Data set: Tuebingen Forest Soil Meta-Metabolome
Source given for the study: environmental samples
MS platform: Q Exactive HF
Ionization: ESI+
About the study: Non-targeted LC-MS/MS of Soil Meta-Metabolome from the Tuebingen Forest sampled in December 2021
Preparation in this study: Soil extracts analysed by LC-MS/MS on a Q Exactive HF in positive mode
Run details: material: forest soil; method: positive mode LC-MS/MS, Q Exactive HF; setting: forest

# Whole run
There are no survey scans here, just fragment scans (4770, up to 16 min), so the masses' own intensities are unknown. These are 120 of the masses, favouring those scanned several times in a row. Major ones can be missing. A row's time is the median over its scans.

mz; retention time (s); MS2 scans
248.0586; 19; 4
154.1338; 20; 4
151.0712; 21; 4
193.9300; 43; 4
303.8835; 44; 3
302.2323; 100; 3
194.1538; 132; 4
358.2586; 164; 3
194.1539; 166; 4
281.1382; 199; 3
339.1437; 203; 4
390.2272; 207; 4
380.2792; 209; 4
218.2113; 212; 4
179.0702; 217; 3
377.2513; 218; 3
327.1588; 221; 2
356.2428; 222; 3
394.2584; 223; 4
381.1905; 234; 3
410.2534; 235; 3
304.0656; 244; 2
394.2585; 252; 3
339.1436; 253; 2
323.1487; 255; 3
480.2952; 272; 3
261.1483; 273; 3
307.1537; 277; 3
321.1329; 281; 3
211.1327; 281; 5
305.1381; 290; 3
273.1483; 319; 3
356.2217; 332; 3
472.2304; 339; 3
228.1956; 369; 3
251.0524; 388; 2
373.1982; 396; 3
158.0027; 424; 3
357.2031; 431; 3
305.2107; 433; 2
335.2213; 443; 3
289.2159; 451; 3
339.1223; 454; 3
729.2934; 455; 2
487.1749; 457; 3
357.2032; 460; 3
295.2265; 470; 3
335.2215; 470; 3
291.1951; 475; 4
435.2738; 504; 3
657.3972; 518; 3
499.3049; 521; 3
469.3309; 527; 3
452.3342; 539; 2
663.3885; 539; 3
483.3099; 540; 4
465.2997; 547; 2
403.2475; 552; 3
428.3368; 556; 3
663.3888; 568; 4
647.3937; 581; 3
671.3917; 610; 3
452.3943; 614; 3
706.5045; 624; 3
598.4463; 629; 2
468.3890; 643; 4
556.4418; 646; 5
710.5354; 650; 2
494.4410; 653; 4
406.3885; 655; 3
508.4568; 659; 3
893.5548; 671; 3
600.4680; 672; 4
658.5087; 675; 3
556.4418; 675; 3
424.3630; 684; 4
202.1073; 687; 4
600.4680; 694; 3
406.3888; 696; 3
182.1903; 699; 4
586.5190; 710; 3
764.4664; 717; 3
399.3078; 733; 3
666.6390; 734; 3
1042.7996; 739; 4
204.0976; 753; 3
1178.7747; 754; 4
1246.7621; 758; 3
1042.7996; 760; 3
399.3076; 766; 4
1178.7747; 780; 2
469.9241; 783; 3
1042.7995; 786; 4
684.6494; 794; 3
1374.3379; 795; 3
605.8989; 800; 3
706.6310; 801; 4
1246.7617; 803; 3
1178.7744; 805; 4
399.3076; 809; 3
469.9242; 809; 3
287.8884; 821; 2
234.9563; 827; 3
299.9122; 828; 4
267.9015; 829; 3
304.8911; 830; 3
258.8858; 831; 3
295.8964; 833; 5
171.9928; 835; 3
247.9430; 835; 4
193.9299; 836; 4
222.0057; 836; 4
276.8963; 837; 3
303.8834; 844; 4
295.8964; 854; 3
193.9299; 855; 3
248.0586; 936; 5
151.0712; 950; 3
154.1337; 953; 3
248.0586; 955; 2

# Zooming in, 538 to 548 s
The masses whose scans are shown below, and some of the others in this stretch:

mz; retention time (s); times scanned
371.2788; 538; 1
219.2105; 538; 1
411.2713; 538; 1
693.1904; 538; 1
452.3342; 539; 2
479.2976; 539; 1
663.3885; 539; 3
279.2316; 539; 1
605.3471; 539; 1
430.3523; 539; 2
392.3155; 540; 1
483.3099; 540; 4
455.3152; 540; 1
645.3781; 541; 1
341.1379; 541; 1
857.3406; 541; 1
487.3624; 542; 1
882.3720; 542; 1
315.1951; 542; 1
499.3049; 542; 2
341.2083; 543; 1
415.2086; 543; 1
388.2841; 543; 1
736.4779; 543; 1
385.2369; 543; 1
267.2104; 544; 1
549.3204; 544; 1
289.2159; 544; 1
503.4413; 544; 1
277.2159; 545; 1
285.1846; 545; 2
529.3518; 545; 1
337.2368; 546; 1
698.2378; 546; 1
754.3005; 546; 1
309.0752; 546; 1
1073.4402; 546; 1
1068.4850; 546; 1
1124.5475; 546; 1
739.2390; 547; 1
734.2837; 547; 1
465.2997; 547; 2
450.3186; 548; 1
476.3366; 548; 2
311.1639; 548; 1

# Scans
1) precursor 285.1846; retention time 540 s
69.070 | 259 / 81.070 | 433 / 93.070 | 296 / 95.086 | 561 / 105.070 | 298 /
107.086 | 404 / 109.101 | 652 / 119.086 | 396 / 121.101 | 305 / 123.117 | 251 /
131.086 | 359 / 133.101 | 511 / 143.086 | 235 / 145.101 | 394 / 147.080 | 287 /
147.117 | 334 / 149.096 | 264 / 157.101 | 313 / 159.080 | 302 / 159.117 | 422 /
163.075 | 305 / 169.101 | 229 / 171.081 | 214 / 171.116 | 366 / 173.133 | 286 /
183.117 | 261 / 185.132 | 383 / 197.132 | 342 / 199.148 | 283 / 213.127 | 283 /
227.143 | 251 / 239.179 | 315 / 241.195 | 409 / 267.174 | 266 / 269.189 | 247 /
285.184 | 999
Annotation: Ion formula C19H25O2+; adduct and structure open.
Peak assignments: 285.184 precursor; 267.174 C19H23O+ (H2O lost); 241.195 C18H25+ (CO2 lost); 239.179 C18H23+ (CH2O2 lost); 227.143 C16H19O+ (C3H6O lost); 213.127 C15H17O+ (C4H8O lost); 199.148 C15H19+ (C4H6O2 lost); 197.132 C15H17+ (C4H8O2 lost); 185.132 C14H17+; 183.117 C14H15+; 171.081 C12H11O+; 169.101 C13H13+; 163.075 C10H11O2+; 159.080 C11H11O+; 157.101 C12H13+; 147.080 C10H11O+; 143.086 C11H11+; 123.117 C9H15+; 119.086 C9H11+; 109.101 C8H13+; 107.086 C8H11+; 105.070 C8H9+; 95.086 C7H11+; 93.070 C7H9+; 81.070 C6H9+; 69.070 C5H9+

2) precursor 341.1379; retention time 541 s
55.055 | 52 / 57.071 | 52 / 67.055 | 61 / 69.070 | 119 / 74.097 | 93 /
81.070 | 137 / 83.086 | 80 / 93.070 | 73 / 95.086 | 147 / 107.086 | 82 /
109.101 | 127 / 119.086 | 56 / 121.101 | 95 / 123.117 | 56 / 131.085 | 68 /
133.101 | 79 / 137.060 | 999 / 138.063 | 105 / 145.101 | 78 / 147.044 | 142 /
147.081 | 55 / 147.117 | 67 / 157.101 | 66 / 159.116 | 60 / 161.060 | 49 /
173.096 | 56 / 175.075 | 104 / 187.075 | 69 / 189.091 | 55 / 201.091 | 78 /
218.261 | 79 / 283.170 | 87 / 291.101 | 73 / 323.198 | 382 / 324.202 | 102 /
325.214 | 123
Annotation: Ion formula C20H21O5+; adduct and structure open.
Peak assignments: 201.091 C13H13O2+; 189.091 C12H13O2+; 187.075 C12H11O2+; 175.075 C11H11O2+; 173.096 C12H13O+; 161.060 C10H9O2+; 157.101 C12H13+; 147.081 C10H11O+; 147.044 C9H7O2+; 137.060 C8H9O2+; 123.117 C9H15+; 119.086 C9H11+; 109.101 C8H13+; 107.086 C8H11+; 95.086 C7H11+; 93.070 C7H9+; 83.086 C6H11+; 81.070 C6H9+; 69.070 C5H9+; 67.055 C5H7+; 57.071 C4H9+; 55.055 C4H7+

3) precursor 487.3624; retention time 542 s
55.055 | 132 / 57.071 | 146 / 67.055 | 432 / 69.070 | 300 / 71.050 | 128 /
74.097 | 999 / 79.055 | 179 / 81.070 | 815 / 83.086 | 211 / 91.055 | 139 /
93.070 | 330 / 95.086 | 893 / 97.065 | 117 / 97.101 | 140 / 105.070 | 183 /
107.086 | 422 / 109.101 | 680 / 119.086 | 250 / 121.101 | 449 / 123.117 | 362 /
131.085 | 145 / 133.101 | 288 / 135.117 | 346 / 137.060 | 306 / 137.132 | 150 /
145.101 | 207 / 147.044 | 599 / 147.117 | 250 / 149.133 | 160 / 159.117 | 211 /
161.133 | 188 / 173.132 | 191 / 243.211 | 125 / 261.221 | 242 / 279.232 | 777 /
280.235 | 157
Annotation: By mass alone: 161.133 C12H17+, 149.133 C11H17+, 137.132 C10H17+, 137.060 C8H9O2+, 123.117 C9H15+, 119.086 C9H11+, 109.101 C8H13+, 107.086 C8H11+, 105.070 C8H9+, 97.101 C7H13+, 97.065 C6H9O+, 95.086 C7H11+, 93.070 C7H9+, 91.055 C7H7+, 83.086 C6H11+, 81.070 C6H9+, 79.055 C6H7+.

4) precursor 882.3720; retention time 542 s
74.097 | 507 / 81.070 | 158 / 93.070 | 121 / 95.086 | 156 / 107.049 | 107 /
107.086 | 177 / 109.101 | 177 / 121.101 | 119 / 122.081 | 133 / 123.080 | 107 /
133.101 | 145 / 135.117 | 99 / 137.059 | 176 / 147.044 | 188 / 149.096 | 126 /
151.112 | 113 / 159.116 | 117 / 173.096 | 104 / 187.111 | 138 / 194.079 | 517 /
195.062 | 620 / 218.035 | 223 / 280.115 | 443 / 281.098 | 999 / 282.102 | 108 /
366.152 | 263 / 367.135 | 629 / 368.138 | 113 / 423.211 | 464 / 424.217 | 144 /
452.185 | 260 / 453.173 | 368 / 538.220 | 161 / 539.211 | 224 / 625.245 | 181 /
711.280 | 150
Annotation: By mass alone: 151.112 C10H15O+, 123.080 C8H11O+, 122.081 C4H12NO3+, 109.101 C8H13+, 107.086 C8H11+, 107.049 C7H7O+, 95.086 C7H11+, 93.070 C7H9+, 81.070 C6H9+, 74.097 C4H12N+.

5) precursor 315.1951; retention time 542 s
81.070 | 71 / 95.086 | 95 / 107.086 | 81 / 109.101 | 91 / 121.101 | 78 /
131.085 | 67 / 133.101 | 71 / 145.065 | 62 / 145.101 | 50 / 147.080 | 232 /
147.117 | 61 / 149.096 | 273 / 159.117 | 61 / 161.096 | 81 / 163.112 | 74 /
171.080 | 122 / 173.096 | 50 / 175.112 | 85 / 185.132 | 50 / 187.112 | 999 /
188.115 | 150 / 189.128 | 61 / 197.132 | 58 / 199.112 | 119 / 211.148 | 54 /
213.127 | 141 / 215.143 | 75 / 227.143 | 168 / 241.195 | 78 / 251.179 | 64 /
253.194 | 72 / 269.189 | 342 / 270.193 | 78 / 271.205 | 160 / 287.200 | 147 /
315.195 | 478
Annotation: Tentative: 1,4a-dimethyl-9-oxo-7-propan-2-yl-3,4,10,10a-tetrahydro-2H-phenanthrene-1-carboxylic acid (C20H26O3, [M+H]+), CC(C)c1ccc2c(c1)C(=O)CC1C(C)(C(=O)O)CCCC21C, or a close isomer.
Peak assignments: 315.195 precursor; 269.189 C19H25O+ (CH2O2 lost); 251.179 C19H23+ (CH2O2 + H2O lost); 227.143 C16H19O+ (C4H8O2 lost); 213.127 C15H17O+; 199.112 C14H15O+; 197.132 C15H17+; 187.112 C13H15O+; 185.132 C14H17+; 175.112 C12H15O+; 173.096 C12H13O+; 171.080 C12H11O+; 163.112 C11H15O+; 147.080 C10H11O+; 145.065 C10H9O+; 109.101 C8H13+; 107.086 C8H11+; 81.070 C6H9+

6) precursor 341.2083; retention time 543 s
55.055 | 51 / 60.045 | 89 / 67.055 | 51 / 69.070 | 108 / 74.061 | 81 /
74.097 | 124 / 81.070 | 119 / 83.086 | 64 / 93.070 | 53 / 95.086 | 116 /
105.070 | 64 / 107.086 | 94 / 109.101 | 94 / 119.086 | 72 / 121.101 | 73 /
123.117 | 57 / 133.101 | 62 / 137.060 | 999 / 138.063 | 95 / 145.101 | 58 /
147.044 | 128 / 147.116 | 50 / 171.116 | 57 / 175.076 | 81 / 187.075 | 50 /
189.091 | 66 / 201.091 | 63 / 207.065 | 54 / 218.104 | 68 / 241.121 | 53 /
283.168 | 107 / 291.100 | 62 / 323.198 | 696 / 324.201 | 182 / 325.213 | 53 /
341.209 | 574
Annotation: Best ion formula, uncertain: C20H30NaO3+. Another ion of the same compound would help confirm this.
Peak assignments: 341.209 precursor; 323.198 C20H28NaO2+ (H2O lost); 201.091 C13H13O2+; 189.091 C12H13O2+; 187.075 C12H11O2+; 175.076 C11H11O2+; 147.044 C9H7O2+; 137.060 C8H9O2+; 123.117 C9H15+; 119.086 C9H11+; 109.101 C8H13+; 107.086 C8H11+; 105.070 C8H9+; 95.086 C7H11+; 93.070 C7H9+; 83.086 C6H11+; 81.070 C6H9+; 69.070 C5H9+; 67.055 C5H7+; 55.055 C4H7+

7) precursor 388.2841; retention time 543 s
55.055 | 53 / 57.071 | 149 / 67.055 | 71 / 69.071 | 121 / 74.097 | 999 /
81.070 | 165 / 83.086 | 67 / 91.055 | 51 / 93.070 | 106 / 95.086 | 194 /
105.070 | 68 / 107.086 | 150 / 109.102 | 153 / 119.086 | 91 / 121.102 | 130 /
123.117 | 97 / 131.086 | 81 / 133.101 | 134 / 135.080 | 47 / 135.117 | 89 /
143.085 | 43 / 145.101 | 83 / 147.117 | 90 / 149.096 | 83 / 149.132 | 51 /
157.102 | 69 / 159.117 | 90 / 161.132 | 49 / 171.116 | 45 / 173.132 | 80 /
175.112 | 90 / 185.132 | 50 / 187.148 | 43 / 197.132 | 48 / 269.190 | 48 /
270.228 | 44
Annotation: Ion formula C24H38NO3+; adduct and structure open.
Peak assignments: 269.190 C19H25O+; 197.132 C15H17+; 187.148 C14H19+; 185.132 C14H17+; 175.112 C12H15O+; 161.132 C12H17+; 157.102 C12H13+; 149.132 C11H17+; 143.085 C11H11+; 135.080 C9H11O+; 123.117 C9H15+; 119.086 C9H11+; 109.102 C8H13+; 107.086 C8H11+; 105.070 C8H9+; 95.086 C7H11+; 93.070 C7H9+; 91.055 C7H7+; 83.086 C6H11+; 81.070 C6H9+; 74.097 C4H12N+; 69.071 C5H9+; 67.055 C5H7+; 57.071 C4H9+; 55.055 C4H7+

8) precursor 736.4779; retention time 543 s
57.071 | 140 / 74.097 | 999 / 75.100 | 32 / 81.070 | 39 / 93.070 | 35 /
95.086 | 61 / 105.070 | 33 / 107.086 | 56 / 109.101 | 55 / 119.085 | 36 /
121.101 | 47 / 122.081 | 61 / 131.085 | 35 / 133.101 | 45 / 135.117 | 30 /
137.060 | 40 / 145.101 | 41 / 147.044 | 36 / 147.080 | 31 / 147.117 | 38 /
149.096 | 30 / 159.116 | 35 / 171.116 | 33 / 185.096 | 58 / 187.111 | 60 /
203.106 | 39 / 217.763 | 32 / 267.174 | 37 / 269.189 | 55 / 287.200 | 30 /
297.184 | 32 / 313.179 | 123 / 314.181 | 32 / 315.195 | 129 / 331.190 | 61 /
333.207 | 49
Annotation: By mass alone: 122.081 C4H12NO3+, 109.101 C8H13+, 107.086 C8H11+, 95.086 C7H11+.

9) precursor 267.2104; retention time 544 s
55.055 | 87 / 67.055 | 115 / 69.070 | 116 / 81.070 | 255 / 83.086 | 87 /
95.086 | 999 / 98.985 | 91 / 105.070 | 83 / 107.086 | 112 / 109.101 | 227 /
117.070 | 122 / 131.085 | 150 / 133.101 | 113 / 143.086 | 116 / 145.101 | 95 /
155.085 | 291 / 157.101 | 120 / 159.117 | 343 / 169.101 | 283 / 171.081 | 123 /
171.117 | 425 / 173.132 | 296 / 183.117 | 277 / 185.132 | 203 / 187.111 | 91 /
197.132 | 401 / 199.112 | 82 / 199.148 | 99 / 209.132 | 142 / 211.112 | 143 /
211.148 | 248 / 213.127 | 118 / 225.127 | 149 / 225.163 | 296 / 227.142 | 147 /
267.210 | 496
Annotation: Ion formula C20H27+; adduct and structure open.
Peak assignments: 267.210 precursor; 225.163 C17H21+ (C3H6 lost); 211.148 C16H19+ (C4H8 lost); 209.132 C16H17+ (C4H10 lost); 199.148 C15H19+ (C5H8 lost); 197.132 C15H17+ (C5H10 lost); 185.132 C14H17+ (C6H10 lost); 183.117 C14H15+ (C6H12 lost); 169.101 C13H13+ (C7H14 lost); 157.101 C12H13+; 155.085 C12H11+; 143.086 C11H11+; 117.070 C9H9+; 109.101 C8H13+; 107.086 C8H11+; 105.070 C8H9+; 95.086 C7H11+; 83.086 C6H11+; 81.070 C6H9+; 69.070 C5H9+; 67.055 C5H7+; 55.055 C4H7+

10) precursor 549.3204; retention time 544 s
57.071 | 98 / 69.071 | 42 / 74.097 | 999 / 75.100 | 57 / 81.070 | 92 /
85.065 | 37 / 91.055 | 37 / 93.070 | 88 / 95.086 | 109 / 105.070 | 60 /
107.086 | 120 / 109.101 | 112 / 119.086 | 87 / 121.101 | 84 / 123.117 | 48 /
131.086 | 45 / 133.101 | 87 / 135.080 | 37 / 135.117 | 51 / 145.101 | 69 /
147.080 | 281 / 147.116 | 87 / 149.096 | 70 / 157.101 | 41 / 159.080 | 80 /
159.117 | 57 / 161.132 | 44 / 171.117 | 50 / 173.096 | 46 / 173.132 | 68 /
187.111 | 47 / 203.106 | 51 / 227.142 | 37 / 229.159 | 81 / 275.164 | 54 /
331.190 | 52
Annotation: Best ion formula, uncertain: C34H45O6+. Another ion of the same compound would help confirm this. Much of the strong signal is not assigned to this ion.

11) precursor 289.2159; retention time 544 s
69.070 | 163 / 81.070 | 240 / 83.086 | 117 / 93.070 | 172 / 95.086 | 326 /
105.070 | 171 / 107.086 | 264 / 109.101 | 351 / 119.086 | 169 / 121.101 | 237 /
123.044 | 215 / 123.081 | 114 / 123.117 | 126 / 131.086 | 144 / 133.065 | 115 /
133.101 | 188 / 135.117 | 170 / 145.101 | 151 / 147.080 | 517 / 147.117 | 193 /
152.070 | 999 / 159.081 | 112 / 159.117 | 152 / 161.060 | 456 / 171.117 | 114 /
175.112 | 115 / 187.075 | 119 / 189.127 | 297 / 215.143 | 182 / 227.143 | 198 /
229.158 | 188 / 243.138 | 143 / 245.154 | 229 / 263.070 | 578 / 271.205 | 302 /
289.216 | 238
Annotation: Ion formula C19H29O2+; adduct and structure open.
Peak assignments: 289.216 precursor; 271.205 C19H27O+ (H2O lost); 245.154 C16H21O2+ (C3H8 lost); 229.158 C16H21O+ (C3H8O lost); 227.143 C16H19O+; 215.143 C15H19O+ (C4H10O lost); 189.127 C13H17O+; 175.112 C12H15O+; 161.060 C10H9O2+; 159.081 C11H11O+; 147.080 C10H11O+; 133.065 C9H9O+; 123.117 C9H15+; 123.081 C8H11O+; 123.044 C7H7O2+; 119.086 C9H11+; 109.101 C8H13+; 107.086 C8H11+; 105.070 C8H9+; 95.086 C7H11+; 93.070 C7H9+; 83.086 C6H11+; 81.070 C6H9+; 69.070 C5H9+

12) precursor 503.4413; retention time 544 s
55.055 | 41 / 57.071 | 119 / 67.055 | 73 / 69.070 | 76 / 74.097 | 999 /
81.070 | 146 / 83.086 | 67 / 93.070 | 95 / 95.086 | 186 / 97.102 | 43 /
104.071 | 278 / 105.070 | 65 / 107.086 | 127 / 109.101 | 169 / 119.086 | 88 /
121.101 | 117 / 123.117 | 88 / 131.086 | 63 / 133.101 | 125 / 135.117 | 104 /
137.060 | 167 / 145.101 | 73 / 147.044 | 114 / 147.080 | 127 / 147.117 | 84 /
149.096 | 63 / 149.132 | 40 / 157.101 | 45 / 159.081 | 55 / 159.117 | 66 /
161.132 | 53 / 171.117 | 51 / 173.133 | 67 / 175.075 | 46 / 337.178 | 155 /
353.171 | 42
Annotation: Best ion formula, uncertain: C28H59N2O5+. Another ion of the same compound would help confirm this.
Peak assignments: 175.075 C11H11O2+; 161.132 C12H17+; 159.081 C11H11O+; 157.101 C12H13+; 147.080 C10H11O+; 147.044 C9H7O2+; 137.060 C8H9O2+; 123.117 C9H15+; 119.086 C9H11+; 109.101 C8H13+; 107.086 C8H11+; 105.070 C8H9+; 104.071 C4H10NO2+; 97.102 C7H13+; 95.086 C7H11+; 93.070 C7H9+; 83.086 C6H11+; 81.070 C6H9+; 74.097 C4H12N+; 69.070 C5H9+; 67.055 C5H7+; 57.071 C4H9+; 55.055 C4H7+

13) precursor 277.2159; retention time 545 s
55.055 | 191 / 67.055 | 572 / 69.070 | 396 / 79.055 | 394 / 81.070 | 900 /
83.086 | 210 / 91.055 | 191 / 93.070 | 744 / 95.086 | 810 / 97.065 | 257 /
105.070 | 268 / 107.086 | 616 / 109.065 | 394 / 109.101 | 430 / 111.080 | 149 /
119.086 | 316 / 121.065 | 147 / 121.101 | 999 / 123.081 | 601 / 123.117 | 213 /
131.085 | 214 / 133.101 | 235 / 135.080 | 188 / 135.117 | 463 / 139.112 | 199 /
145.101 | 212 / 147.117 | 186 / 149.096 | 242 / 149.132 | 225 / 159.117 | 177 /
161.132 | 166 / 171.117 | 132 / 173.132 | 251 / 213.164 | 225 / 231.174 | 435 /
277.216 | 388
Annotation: Ion formula C18H29O2+; adduct and structure open.
Peak assignments: 277.216 precursor; 231.174 C16H23O+ (C2H6O lost); 213.164 C16H21+; 161.132 C12H17+; 149.132 C11H17+; 139.112 C9H15O+; 135.080 C9H11O+; 123.117 C9H15+; 123.081 C8H11O+; 121.065 C8H9O+; 119.086 C9H11+; 111.080 C7H11O+; 109.101 C8H13+; 109.065 C7H9O+; 107.086 C8H11+; 105.070 C8H9+; 97.065 C6H9O+; 95.086 C7H11+; 93.070 C7H9+; 91.055 C7H7+; 83.086 C6H11+; 81.070 C6H9+; 79.055 C6H7+; 69.070 C5H9+; 67.055 C5H7+; 55.055 C4H7+

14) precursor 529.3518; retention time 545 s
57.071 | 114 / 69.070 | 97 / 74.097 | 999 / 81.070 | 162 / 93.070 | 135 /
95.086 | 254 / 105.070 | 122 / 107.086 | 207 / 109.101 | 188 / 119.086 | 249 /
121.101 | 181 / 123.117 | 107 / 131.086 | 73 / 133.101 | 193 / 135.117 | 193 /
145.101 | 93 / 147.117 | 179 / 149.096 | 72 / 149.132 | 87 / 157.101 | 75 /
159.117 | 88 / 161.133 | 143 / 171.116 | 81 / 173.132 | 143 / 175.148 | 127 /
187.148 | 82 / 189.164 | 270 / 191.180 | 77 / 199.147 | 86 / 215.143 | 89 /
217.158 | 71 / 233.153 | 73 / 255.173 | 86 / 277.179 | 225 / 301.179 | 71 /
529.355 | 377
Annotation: Ion C32H49O6+, likely [M+H]+ of C32H48O6; structure open.
Peak assignments: 529.355 precursor; 301.179 C19H25O3+; 277.179 C17H25O3+; 233.153 C15H21O2+; 217.158 C15H21O+; 215.143 C15H19O+; 199.147 C15H19+; 191.180 C14H23+; 189.164 C14H21+; 187.148 C14H19+; 175.148 C13H19+; 161.133 C12H17+; 157.101 C12H13+; 149.132 C11H17+; 123.117 C9H15+; 119.086 C9H11+; 109.101 C8H13+; 107.086 C8H11+; 105.070 C8H9+; 95.086 C7H11+; 93.070 C7H9+; 81.070 C6H9+; 69.070 C5H9+; 57.071 C4H9+

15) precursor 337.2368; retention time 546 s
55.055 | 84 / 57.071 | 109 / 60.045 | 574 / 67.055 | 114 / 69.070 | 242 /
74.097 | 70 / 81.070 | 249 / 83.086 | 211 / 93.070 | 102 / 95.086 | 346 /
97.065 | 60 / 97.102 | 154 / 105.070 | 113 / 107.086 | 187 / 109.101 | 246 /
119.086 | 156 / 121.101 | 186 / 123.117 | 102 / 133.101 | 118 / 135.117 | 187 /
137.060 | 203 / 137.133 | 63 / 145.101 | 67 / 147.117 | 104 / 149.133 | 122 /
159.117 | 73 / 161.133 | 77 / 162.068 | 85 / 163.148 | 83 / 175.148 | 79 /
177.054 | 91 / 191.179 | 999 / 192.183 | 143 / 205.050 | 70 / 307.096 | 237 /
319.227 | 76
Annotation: Ion C20H33O4+, likely [M+H]+ of C20H32O4; structure open.
Peak assignments: 319.227 C20H31O3+ (H2O lost); 191.179 C14H23+; 177.054 C10H9O3+; 175.148 C13H19+; 163.148 C12H19+; 161.133 C12H17+; 149.133 C11H17+; 137.133 C10H17+; 137.060 C8H9O2+; 123.117 C9H15+; 119.086 C9H11+; 109.101 C8H13+; 107.086 C8H11+; 105.070 C8H9+; 97.102 C7H13+; 97.065 C6H9O+; 95.086 C7H11+; 93.070 C7H9+; 83.086 C6H11+; 81.070 C6H9+; 69.070 C5H9+; 67.055 C5H7+; 57.071 C4H9+; 55.055 C4H7+

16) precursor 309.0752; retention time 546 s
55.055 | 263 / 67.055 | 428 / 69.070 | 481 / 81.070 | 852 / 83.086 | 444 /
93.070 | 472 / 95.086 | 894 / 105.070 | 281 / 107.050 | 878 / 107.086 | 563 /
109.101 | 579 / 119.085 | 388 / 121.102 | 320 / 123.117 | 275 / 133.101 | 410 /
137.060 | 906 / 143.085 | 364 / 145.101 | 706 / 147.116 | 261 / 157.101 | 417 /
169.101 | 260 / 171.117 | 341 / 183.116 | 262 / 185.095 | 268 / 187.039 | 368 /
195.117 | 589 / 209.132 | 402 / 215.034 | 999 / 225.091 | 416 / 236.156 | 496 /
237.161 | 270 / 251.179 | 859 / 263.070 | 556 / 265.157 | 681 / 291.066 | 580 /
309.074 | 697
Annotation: Best ion formula, uncertain: C18H13O5+.

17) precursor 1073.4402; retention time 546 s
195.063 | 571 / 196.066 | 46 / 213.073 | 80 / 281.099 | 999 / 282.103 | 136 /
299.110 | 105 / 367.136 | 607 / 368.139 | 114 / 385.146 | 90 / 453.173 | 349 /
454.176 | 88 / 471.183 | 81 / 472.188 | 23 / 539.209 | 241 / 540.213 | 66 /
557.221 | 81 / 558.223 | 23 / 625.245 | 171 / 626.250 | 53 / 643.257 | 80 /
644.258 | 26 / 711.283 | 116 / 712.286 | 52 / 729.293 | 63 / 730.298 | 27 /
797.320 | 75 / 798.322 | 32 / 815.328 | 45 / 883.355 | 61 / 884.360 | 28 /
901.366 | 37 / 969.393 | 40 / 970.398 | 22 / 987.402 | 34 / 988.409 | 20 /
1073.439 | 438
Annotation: Ion C48H74NaO25+, likely [M+Na]+ of C48H74O25; structure open.
Ranked candidates for C48H74O25 [M+Na]+: CC(O)CC(=O)OC(C)CC(=O)OC(C)CC(=O)OC(C)CC(=O)OC(C)CC(=O)OC(C)CC(=O)OC(C)CC(=O)OC(C)CC(=O)OC(C)CC(=O)OC(C)CC(=O)OC(C)CC(=O)OC(C)CC(=O)O (in silico), p=22%; none of these, p=78%
Peak assignments: 1073.439 precursor; 969.393 C44H66NaO22+; 883.355 C40H60NaO20+; 797.320 C36H54NaO18+; 729.293 C32H50NaO17+; 711.283 C32H48NaO16+; 643.257 C28H44NaO15+; 625.245 C28H42NaO14+; 471.183 C20H32NaO11+; 453.173 C20H30NaO10+; 385.146 C16H26NaO9+; 367.136 C16H24NaO8+; 299.110 C12H20NaO7+; 281.099 C12H18NaO6+; 213.073 C8H14NaO5+; 195.063 C8H12NaO4+

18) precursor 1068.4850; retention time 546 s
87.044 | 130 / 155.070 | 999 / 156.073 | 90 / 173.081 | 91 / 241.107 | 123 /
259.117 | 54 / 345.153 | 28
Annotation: Comes out with scan 17, and together they fit one molecule, C48H74O25, as [M+Na]+ there and [M+NH4]+ here. The ion is then C48H78NO25+.
Ranked candidates for C48H74O25 [M+NH4]+: CC(O)CC(=O)OC(C)CC(=O)OC(C)CC(=O)OC(C)CC(=O)OC(C)CC(=O)OC(C)CC(=O)OC(C)CC(=O)OC(C)CC(=O)OC(C)CC(=O)OC(C)CC(=O)OC(C)CC(=O)OC(C)CC(=O)O (in silico), p=21%; none of these, p=79%
Peak assignments: 259.117 C12H19O6+; 241.107 C12H17O5+; 173.081 C8H13O4+; 155.070 C8H11O3+; 87.044 C4H7O2+

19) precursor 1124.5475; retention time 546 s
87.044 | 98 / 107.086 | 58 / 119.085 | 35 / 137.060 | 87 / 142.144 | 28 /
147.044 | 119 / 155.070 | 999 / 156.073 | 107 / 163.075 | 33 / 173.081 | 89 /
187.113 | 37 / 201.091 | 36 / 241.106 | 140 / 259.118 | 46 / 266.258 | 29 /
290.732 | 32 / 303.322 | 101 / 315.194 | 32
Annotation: By mass alone: 155.070 C8H11O3+, 137.060 C8H9O2+, 107.086 C8H11+, 87.044 C4H7O2+.

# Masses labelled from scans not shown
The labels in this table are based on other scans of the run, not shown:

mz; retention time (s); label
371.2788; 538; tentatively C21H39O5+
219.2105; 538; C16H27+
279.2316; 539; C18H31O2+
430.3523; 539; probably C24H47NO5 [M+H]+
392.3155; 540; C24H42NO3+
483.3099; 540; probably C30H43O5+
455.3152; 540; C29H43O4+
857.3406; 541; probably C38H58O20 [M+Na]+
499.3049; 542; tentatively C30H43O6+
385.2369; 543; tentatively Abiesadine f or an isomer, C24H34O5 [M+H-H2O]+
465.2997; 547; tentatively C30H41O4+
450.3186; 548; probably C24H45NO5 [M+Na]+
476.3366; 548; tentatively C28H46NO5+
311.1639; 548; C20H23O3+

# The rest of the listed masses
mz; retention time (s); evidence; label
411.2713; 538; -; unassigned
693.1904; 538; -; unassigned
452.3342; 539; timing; probably [M+Na]+ of the molecule that gives 430.3523 (C24H47NO5)
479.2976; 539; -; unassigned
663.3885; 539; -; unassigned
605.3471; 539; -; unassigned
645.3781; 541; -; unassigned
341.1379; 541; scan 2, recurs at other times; C20H21O5+ (perhaps background, or a peak's tail)
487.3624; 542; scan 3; unassigned
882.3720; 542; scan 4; unassigned
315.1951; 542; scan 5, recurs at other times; tentatively 1,4a-dimethyl-9-oxo-7-propan-2-yl-3,4,10,10a-tetrahydro-2H-phenanthrene-1-carboxylic acid or an isomer, C20H26O3 [M+H]+ (perhaps background, or a peak's tail)
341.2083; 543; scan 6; tentatively C20H30NaO3+
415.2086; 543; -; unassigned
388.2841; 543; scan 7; C24H38NO3+
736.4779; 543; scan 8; unassigned
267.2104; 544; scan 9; C20H27+
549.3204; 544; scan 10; tentatively C34H45O6+ (the spectrum may be mixed)
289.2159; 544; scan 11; C19H29O2+
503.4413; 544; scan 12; tentatively C28H59N2O5+
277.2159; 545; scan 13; C18H29O2+
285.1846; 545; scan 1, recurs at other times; C19H25O2+ (perhaps background, or a peak's tail)
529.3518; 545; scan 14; probably C32H48O6 [M+H]+
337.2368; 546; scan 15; probably C20H32O4 [M+H]+
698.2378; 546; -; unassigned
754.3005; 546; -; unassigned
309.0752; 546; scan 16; tentatively C18H13O5+
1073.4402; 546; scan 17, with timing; probably [M+Na]+ of the molecule that gives 1068.4850 (C48H74O25)
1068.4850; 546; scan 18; probably C48H74O25 [M+NH4]+
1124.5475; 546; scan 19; unassigned
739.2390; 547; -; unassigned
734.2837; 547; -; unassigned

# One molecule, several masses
- At 539 s, 2 masses probably come from one molecule, C24H47NO5: 430.3523 [M+H]+ and 452.3342 [M+Na]+.
- At 546 s, 2 masses probably come from one molecule, C48H74O25: 1068.4850 [M+NH4]+ and 1073.4402 [M+Na]+.